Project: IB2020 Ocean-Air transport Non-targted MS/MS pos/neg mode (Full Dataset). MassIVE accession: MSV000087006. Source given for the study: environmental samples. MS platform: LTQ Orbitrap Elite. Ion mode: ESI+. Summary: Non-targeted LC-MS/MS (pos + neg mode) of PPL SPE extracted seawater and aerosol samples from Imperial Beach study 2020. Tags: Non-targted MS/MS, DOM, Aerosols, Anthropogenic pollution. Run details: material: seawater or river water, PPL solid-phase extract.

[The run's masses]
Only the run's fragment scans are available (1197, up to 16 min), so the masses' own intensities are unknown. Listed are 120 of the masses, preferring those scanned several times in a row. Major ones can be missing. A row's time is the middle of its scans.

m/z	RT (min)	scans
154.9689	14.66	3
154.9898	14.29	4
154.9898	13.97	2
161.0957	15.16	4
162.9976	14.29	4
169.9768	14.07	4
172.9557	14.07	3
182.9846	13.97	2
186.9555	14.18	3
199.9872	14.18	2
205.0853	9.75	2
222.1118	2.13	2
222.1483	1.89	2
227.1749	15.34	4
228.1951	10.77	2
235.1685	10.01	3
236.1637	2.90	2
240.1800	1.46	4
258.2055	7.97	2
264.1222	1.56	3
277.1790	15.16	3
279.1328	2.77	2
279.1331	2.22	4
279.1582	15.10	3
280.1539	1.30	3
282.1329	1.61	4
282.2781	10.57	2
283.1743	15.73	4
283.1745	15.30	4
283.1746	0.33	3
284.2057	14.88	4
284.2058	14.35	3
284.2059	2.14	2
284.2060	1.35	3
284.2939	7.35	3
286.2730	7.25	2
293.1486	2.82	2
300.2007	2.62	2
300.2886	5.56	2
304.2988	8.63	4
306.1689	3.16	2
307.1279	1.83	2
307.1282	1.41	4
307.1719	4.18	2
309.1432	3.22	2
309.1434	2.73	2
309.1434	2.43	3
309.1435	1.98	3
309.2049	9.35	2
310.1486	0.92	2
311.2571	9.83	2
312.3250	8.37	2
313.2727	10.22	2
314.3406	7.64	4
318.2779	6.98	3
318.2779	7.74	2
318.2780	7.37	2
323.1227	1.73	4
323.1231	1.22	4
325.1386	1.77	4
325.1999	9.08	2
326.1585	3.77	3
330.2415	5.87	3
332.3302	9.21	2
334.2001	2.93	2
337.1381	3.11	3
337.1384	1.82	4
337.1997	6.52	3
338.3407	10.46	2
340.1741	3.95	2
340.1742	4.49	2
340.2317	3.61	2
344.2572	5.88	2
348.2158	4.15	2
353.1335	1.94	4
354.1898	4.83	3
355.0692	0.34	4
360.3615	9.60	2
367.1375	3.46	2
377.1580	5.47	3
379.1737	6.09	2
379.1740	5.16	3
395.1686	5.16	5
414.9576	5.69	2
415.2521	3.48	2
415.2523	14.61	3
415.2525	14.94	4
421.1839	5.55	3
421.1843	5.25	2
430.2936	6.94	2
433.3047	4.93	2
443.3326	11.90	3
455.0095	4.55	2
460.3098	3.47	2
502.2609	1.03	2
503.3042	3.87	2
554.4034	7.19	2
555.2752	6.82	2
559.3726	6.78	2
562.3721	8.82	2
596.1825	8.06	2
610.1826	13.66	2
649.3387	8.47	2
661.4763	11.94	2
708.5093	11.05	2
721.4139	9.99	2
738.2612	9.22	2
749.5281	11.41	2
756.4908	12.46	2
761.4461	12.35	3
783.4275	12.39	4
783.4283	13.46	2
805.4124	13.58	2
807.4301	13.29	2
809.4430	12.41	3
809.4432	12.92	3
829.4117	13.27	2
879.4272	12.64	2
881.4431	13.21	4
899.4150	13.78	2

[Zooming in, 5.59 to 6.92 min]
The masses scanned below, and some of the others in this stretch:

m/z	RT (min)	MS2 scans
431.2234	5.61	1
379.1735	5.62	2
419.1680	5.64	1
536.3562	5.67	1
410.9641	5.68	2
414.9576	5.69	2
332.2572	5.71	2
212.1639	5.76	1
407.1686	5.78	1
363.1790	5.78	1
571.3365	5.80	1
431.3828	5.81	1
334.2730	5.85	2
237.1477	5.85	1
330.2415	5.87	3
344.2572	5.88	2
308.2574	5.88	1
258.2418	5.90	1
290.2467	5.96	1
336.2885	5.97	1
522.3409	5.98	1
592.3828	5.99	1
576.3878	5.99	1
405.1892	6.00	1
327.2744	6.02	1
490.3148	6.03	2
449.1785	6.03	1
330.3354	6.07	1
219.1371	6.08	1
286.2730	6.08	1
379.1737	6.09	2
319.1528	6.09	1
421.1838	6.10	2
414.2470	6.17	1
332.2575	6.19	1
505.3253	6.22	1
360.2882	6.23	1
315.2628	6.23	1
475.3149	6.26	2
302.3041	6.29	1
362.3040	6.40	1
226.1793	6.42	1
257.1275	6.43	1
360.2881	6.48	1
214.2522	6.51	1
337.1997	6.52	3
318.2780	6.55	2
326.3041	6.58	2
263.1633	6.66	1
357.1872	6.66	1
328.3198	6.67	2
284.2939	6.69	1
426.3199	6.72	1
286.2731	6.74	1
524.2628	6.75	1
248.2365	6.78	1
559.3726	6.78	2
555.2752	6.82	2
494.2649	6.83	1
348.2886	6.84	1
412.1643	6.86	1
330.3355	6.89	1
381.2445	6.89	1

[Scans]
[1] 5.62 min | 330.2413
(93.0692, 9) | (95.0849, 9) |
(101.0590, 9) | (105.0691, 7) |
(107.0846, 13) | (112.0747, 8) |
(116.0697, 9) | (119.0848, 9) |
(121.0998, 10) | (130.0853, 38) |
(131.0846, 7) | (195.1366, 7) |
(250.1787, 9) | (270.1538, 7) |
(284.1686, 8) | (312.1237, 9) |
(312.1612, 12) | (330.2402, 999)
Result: Ion formula probably C21H32NO2+.
Peaks:
- m/z 93.0692 C7H9+
- m/z 95.0849 C7H11+
- m/z 101.0590 C5H9O2+
- m/z 105.0691 C8H9+
- m/z 107.0846 C8H11+
- m/z 112.0747 C6H10NO+
- m/z 116.0697 C5H10NO2+
- m/z 119.0848 C9H11+
- m/z 121.0998 C9H13+
- m/z 130.0853 C6H12NO2+
- m/z 131.0846 C10H11+
- m/z 195.1366 C12H19O2+
- m/z 250.1787 C15H24NO2+ (C6H8 lost)
- m/z 330.2402 C21H32NO2+ precursor

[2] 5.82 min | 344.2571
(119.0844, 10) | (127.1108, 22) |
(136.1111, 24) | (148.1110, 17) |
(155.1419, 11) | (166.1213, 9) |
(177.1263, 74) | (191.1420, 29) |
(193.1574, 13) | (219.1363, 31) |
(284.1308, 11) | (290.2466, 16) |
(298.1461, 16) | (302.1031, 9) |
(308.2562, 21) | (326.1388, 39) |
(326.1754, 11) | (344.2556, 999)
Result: C22H34NO2+; most likely C22H33NO2 as [M+H]+. No structure assigned.
Peaks:
- m/z 119.0844 C9H11+
- m/z 127.1108 C8H15O+
- m/z 136.1111 C9H14N+
- m/z 148.1110 C10H14N+
- m/z 155.1419 C10H19O+
- m/z 166.1213 C10H16NO+
- m/z 177.1263 C12H17O+
- m/z 191.1420 C13H19O+
- m/z 193.1574 C13H21O+
- m/z 219.1363 C14H19O2+
- m/z 290.2466 C19H32NO+ (C3H2O lost)
- m/z 344.2556 C22H34NO2+ precursor

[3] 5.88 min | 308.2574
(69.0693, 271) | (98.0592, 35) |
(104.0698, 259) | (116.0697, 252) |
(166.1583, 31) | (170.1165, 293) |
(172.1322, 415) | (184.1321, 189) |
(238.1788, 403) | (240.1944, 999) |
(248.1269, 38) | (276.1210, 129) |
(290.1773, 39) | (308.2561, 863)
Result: Ion formula probably C19H34NO2+.
Peaks:
- m/z 69.0693 C5H9+
- m/z 104.0698 C4H10NO2+
- m/z 116.0697 C5H10NO2+
- m/z 170.1165 C9H16NO2+
- m/z 172.1322 C9H18NO2+
- m/z 184.1321 C10H18NO2+
- m/z 238.1788 C14H24NO2+ (C5H10 lost)
- m/z 240.1944 C14H26NO2+ (C5H8 lost)
- m/z 308.2561 C19H34NO2+ precursor

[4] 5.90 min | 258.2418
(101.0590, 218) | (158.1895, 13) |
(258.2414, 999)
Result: The ion is C15H32NO2+.
Peaks:
- m/z 101.0590 C5H9O2+
- m/z 158.1895 C10H24N+
- m/z 258.2414 C15H32NO2+ precursor

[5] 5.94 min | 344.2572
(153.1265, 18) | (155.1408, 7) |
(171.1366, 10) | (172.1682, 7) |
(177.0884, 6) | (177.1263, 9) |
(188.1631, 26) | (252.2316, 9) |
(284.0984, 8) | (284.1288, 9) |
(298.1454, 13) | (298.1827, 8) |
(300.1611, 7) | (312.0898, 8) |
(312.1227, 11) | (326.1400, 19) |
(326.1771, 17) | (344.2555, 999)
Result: The ion is C22H34NO2+.

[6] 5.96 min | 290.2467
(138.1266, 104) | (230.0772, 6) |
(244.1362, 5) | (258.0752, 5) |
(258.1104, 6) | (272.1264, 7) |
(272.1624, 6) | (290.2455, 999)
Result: The ion is C19H32NO+. A better scan would help confirm this.
Peaks:
- m/z 138.1266 C9H16N+
- m/z 290.2455 C19H32NO+ precursor

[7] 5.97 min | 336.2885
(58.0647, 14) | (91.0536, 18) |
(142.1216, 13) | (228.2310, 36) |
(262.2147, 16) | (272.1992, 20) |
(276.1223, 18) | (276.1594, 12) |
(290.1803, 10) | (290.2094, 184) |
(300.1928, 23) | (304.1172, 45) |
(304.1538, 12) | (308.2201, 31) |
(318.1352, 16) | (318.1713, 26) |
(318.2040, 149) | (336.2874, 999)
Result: C21H38NO2+; most likely C21H37NO2 as [M+H]+. No structure assigned.

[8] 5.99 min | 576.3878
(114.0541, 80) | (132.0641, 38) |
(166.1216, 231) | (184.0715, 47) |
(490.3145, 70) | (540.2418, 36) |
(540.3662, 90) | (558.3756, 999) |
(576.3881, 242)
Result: Ion formula probably C33H54NO7+.
Peaks:
- m/z 114.0541 C5H8NO2+
- m/z 166.1216 C10H16NO+
- m/z 558.3756 C33H52NO6+ (H2O lost)
- m/z 576.3881 C33H54NO7+ precursor

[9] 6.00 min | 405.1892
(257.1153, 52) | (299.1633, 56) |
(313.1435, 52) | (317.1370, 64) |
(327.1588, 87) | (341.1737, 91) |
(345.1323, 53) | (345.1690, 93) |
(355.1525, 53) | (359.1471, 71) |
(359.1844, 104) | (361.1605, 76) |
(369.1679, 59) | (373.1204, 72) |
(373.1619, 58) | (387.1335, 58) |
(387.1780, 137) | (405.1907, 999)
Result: Losses from the precursor: H2O to 387.1780, CH4O to 373.1619, 2 H2O to 369.1679, C2H6O to 359.1471.

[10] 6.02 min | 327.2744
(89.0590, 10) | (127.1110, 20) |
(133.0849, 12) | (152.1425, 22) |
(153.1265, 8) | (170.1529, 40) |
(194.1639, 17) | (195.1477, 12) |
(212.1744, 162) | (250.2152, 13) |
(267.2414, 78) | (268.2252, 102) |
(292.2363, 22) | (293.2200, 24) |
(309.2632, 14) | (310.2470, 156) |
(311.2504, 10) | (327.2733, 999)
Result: C17H35N4O2+; most likely C17H34N4O2 as [M+H]+. No structure assigned.
Peaks:
- m/z 127.1110 C8H15O+
- m/z 152.1425 C10H18N+
- m/z 153.1265 C10H17O+
- m/z 170.1529 C10H20NO+
- m/z 194.1639 C11H20N3+
- m/z 195.1477 C11H19N2O+
- m/z 212.1744 C11H22N3O+
- m/z 250.2152 C16H28NO+ (CH7N3O lost)
- m/z 267.2414 C16H31N2O+ (CH4N2O lost)
- m/z 268.2252 C16H30NO2+ (CH5N3 lost)
- m/z 292.2363 C17H30N3O+ (H2O + NH3 lost)
- m/z 309.2632 C17H33N4O+ (H2O lost)
- m/z 310.2470 C17H32N3O2+ (NH3 lost)
- m/z 327.2733 C17H35N4O2+ precursor

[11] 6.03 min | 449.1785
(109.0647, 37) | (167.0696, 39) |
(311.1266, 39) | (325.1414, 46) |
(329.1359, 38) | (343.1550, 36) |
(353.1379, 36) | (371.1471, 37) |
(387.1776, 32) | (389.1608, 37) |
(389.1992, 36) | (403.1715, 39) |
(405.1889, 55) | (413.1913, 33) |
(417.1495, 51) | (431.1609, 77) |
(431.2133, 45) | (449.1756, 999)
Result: Ion formula probably C23H29O9+.

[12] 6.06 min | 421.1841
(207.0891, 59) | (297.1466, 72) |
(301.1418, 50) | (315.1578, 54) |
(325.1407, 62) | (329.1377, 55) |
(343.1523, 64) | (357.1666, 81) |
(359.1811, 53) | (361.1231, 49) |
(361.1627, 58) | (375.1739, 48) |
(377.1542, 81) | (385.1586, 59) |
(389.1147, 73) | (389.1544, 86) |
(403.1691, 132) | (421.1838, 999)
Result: C22H29O8+; most likely C22H28O8 as [M+H]+. No structure assigned.
Peaks:
- m/z 297.1466 C19H21O3+
- m/z 301.1418 C18H21O4+
- m/z 325.1407 C20H21O4+
- m/z 343.1523 C20H23O5+ (C2H6O3 lost)
- m/z 357.1666 C21H25O5+ (CH2O2 + H2O lost)
- m/z 361.1627 C20H25O6+ (C2H4O2 lost)
- m/z 421.1838 C22H29O8+ precursor

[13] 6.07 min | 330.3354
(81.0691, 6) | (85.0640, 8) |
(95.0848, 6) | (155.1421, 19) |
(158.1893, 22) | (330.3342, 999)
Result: The ion is C20H44NO2+.
Peaks:
- m/z 81.0691 C6H9+
- m/z 85.0640 C5H9O+
- m/z 95.0848 C7H11+
- m/z 155.1421 C10H19O+
- m/z 158.1893 C10H24N+
- m/z 330.3342 C20H44NO2+ precursor

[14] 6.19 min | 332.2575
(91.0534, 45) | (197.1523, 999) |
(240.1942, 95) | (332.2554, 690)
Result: The ion is C21H34NO2+.
Peaks:
- m/z 91.0534 C7H7+
- m/z 197.1523 C12H21O2+
- m/z 240.1942 C14H26NO2+ (C7H8 lost)
- m/z 332.2554 C21H34NO2+ precursor

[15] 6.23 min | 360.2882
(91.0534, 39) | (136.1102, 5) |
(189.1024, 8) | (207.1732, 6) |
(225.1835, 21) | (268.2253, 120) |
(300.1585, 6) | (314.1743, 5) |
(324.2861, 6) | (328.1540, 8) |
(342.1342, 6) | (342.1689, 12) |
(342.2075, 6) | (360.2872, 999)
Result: C23H38NO2+; most likely C23H38NO2 as [M]+. No structure assigned.
Peaks:
- m/z 91.0534 C7H7+
- m/z 136.1102 C9H14N+
- m/z 207.1732 C14H23O+
- m/z 225.1835 C14H25O2+
- m/z 268.2253 C16H30NO2+ (C7H8 lost)
- m/z 360.2872 C23H38NO2+ precursor

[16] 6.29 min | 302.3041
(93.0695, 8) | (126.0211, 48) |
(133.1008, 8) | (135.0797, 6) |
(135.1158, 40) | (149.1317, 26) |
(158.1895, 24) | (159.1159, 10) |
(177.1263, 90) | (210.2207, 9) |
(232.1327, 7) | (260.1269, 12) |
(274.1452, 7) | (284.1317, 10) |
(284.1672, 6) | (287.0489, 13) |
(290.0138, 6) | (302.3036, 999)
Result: Ion formula probably C18H40NO2+.

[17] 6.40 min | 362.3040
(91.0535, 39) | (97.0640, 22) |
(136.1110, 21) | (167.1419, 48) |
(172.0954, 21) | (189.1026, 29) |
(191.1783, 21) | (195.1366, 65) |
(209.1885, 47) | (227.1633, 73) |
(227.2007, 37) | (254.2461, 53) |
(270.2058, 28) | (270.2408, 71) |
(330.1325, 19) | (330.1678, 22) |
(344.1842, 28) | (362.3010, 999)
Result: Ion formula probably C23H40NO2+.
Peaks:
- m/z 91.0535 C7H7+
- m/z 97.0640 C6H9O+
- m/z 136.1110 C9H14N+
- m/z 167.1419 C11H19O+
- m/z 191.1783 C14H23+
- m/z 195.1366 C12H19O2+
- m/z 209.1885 C14H25O+
- m/z 254.2461 C16H32NO+
- m/z 270.2408 C16H32NO2+ (C7H8 lost)
- m/z 362.3010 C23H40NO2+ precursor

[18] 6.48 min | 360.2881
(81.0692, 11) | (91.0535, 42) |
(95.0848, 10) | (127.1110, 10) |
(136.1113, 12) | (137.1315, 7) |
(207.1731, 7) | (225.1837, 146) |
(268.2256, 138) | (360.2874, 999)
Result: C23H38NO2+; most likely C23H38NO2 as [M]+. No structure assigned.
Peaks:
- m/z 81.0692 C6H9+
- m/z 91.0535 C7H7+
- m/z 95.0848 C7H11+
- m/z 127.1110 C8H15O+
- m/z 136.1113 C9H14N+
- m/z 137.1315 C10H17+
- m/z 207.1731 C14H23O+
- m/z 225.1837 C14H25O2+
- m/z 268.2256 C16H30NO2+ (C7H8 lost)
- m/z 360.2874 C23H38NO2+ precursor

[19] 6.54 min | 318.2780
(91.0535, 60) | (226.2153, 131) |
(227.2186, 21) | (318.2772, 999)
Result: C21H36NO+; most likely C21H36NO as [M]+. No structure assigned.
Possible structures for C21H36NO [M]+ (probability):
- CC(=O)CCCCCCCCCC[N+](C)(C)Cc1ccccc1 (in silico): 23%
- not listed: 77%
Peaks:
- m/z 91.0535 C7H7+
- m/z 226.2153 C14H28NO+ (C7H8 lost)
- m/z 318.2772 C21H36NO+ precursor

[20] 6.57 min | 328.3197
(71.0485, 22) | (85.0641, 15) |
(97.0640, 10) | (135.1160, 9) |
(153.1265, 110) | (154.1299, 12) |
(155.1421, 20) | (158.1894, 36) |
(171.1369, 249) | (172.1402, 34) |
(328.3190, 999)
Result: Ion formula probably C20H42NO2+.
Peaks:
- m/z 71.0485 C4H7O+
- m/z 85.0641 C5H9O+
- m/z 153.1265 C10H17O+
- m/z 155.1421 C10H19O+
- m/z 158.1894 C10H24N+
- m/z 171.1369 C10H19O2+
- m/z 328.3190 C20H42NO2+ precursor

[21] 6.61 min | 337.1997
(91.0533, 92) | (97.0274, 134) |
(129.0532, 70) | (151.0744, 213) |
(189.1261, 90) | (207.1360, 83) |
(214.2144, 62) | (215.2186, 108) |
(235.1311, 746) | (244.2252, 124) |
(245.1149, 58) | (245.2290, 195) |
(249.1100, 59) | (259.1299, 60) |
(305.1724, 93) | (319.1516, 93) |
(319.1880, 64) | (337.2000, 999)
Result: C19H29O5+; most likely C19H28O5 as [M+H]+. No structure assigned.
Peaks:
- m/z 91.0533 C7H7+
- m/z 97.0274 C5H5O2+
- m/z 129.0532 C6H9O3+
- m/z 151.0744 C9H11O2+
- m/z 189.1261 C13H17O+
- m/z 207.1360 C13H19O2+
- m/z 235.1311 C14H19O3+
- m/z 249.1100 C14H17O4+ (C5H12O lost)
- m/z 305.1724 C18H25O4+ (CH4O lost)
- m/z 319.1880 C19H27O4+ (H2O lost)
- m/z 337.2000 C19H29O5+ precursor

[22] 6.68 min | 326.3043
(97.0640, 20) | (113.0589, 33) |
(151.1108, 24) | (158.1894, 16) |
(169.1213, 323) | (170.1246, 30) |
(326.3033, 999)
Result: The ion is C20H40NO2+.
Peaks:
- m/z 97.0640 C6H9O+
- m/z 113.0589 C6H9O2+
- m/z 151.1108 C10H15O+
- m/z 158.1894 C10H24N+
- m/z 169.1213 C10H17O2+
- m/z 326.3033 C20H40NO2+ precursor

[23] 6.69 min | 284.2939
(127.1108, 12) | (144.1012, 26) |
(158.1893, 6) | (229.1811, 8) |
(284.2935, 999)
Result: C18H38NO+; most likely C18H37NO as [M+H]+. No structure assigned.

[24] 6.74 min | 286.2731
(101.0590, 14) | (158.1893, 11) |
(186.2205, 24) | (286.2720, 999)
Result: C17H36NO2+; most likely C17H36NO2 as [M]+. No structure assigned. Class: Fatty Acyls.
Possible structures for C17H36NO2 [M]+ (probability):
- CCCCCCCCCC[N+](C)(C)CCCCC(=O)O (in silico): 19%
- not listed: 81%
Peaks:
- m/z 101.0590 C5H9O2+
- m/z 158.1893 C10H24N+
- m/z 186.2205 C12H28N+
- m/z 286.2720 C17H36NO2+ precursor

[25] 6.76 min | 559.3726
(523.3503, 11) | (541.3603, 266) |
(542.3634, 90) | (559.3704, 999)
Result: Ion formula probably C32H51N2O6+.
Possible structures for C32H50N2O6 [M+H]+ (probability):
- CC1CC(C)CC(C)C(O)C(C#N)=CC=CCC(C2CCCC2C(=O)N2CCOCC2)OC(=O)CC(O)C(C)C1: 12%
- CC1(C)CC(C(CC(=O)O)NC(=O)CON=C2C=C3CCC4C(CCC5(C)C4CCC5(C)O)C3(C)CC2)CCO1: 4%
- not listed: 84%
Peaks:
- m/z 523.3503 C32H47N2O4+ (2 H2O lost)
- m/z 541.3603 C32H49N2O5+ (H2O lost)
- m/z 559.3704 C32H51N2O6+ precursor

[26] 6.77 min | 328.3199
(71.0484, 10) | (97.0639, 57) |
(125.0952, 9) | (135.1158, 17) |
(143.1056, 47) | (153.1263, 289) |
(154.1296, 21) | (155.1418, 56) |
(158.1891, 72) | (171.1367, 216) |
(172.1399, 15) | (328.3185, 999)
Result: Ion formula probably C20H42NO2+.
Peaks:
- m/z 97.0639 C6H9O+
- m/z 135.1158 C10H15+
- m/z 143.1056 C8H15O2+
- m/z 153.1263 C10H17O+
- m/z 155.1418 C10H19O+
- m/z 158.1891 C10H24N+
- m/z 171.1367 C10H19O2+
- m/z 328.3185 C20H42NO2+ precursor

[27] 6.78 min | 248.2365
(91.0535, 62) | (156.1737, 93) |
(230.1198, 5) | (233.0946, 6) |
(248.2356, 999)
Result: The ion is C17H30N+.
Peaks:
- m/z 91.0535 C7H7+
- m/z 156.1737 C10H22N+ (C7H8 lost)
- m/z 248.2356 C17H30N+ precursor

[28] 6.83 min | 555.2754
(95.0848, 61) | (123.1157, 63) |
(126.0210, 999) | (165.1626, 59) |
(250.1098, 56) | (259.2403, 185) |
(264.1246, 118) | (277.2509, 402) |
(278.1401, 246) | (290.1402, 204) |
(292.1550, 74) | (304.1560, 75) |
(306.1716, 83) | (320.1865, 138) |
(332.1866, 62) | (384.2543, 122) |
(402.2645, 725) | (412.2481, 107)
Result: C24H47N2O8S2+; most likely C24H46N2O8S2 as [M+H]+. No structure assigned.
Peaks:
- m/z 95.0848 C7H11+
- m/z 123.1157 C9H15+
- m/z 126.0210 C2H8NO3S+
- m/z 165.1626 C12H21+
- m/z 250.1098 C10H20NO4S+
- m/z 259.2403 C19H31+
- m/z 264.1246 C11H22NO4S+
- m/z 277.2509 C19H33O+
- m/z 278.1401 C12H24NO4S+
- m/z 290.1402 C13H24NO4S+
- m/z 304.1560 C14H26NO4S+
- m/z 306.1716 C14H28NO4S+
- m/z 320.1865 C15H30NO4S+
- m/z 332.1866 C16H30NO4S+
- m/z 384.2543 C21H38NO3S+
- m/z 402.2645 C21H40NO4S+
- m/z 412.2481 C22H38NO4S+

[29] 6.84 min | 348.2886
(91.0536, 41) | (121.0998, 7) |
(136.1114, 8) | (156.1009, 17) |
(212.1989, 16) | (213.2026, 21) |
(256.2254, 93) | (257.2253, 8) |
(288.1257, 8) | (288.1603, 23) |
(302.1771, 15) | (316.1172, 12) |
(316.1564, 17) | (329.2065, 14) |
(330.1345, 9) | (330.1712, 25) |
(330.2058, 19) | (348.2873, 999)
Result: The ion is C22H38NO2+.
Peaks:
- m/z 91.0536 C7H7+
- m/z 121.0998 C9H13+
- m/z 136.1114 C9H14N+
- m/z 156.1009 C8H14NO2+
- m/z 212.1989 C13H26NO+
- m/z 256.2254 C15H30NO2+ (C7H8 lost)
- m/z 257.2253 C19H29+ (C3H9NO2 lost)
- m/z 348.2873 C22H38NO2+ precursor

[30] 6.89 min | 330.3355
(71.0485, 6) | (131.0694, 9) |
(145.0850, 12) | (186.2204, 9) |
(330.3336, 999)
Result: Ion formula probably C20H44NO2+.

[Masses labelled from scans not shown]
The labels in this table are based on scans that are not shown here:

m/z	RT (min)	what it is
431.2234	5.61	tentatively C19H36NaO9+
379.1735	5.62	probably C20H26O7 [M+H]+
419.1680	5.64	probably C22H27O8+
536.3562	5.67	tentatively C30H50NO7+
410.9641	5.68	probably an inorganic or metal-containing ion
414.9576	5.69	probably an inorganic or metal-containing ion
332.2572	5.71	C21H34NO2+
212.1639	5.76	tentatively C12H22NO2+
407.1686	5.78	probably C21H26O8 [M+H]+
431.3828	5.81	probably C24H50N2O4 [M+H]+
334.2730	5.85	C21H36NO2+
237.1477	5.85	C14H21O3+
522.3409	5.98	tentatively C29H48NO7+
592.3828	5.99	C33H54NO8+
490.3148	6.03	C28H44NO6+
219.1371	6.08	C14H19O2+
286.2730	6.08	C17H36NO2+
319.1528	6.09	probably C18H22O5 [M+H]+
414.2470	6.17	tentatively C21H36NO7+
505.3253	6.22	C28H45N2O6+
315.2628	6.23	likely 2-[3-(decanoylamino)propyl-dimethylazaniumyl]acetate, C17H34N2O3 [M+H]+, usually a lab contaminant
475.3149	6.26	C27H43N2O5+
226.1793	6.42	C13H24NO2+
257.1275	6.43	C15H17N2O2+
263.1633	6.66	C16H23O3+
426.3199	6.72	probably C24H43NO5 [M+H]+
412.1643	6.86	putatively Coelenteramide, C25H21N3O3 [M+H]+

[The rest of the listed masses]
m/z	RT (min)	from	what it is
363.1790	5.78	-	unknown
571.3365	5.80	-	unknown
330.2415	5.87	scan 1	tentatively C21H32NO2+
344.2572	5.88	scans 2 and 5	probably C22H33NO2 [M+H]+
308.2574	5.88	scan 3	tentatively C19H34NO2+
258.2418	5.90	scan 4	C15H32NO2+
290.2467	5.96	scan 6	probably C19H32NO+
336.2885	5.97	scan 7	probably C21H37NO2 [M+H]+
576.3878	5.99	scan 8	tentatively C33H54NO7+
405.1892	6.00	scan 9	unknown
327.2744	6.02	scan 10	probably C17H34N4O2 [M+H]+
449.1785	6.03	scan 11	tentatively C23H29O9+
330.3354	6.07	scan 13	C20H44NO2+
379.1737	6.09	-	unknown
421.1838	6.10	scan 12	probably C22H28O8 [M+H]+
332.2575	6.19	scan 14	C21H34NO2+
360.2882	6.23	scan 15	probably C23H38NO2 [M]+
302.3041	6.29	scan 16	tentatively C18H40NO2+
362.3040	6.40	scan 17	tentatively C23H40NO2+
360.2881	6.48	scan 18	probably C23H38NO2 [M]+
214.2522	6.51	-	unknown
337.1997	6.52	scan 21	probably C19H28O5 [M+H]+
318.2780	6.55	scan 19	probably C21H36NO [M]+
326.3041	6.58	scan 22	C20H40NO2+
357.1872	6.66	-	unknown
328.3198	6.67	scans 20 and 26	tentatively C20H42NO2+
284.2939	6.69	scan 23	probably C18H37NO [M+H]+
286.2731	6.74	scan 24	probably C17H36NO2 [M]+
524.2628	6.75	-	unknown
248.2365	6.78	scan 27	C17H30N+
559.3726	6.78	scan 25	tentatively C32H51N2O6+
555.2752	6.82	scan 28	probably C24H46N2O8S2 [M+H]+
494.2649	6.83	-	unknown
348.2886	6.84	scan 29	C22H38NO2+
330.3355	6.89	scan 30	tentatively C20H44NO2+
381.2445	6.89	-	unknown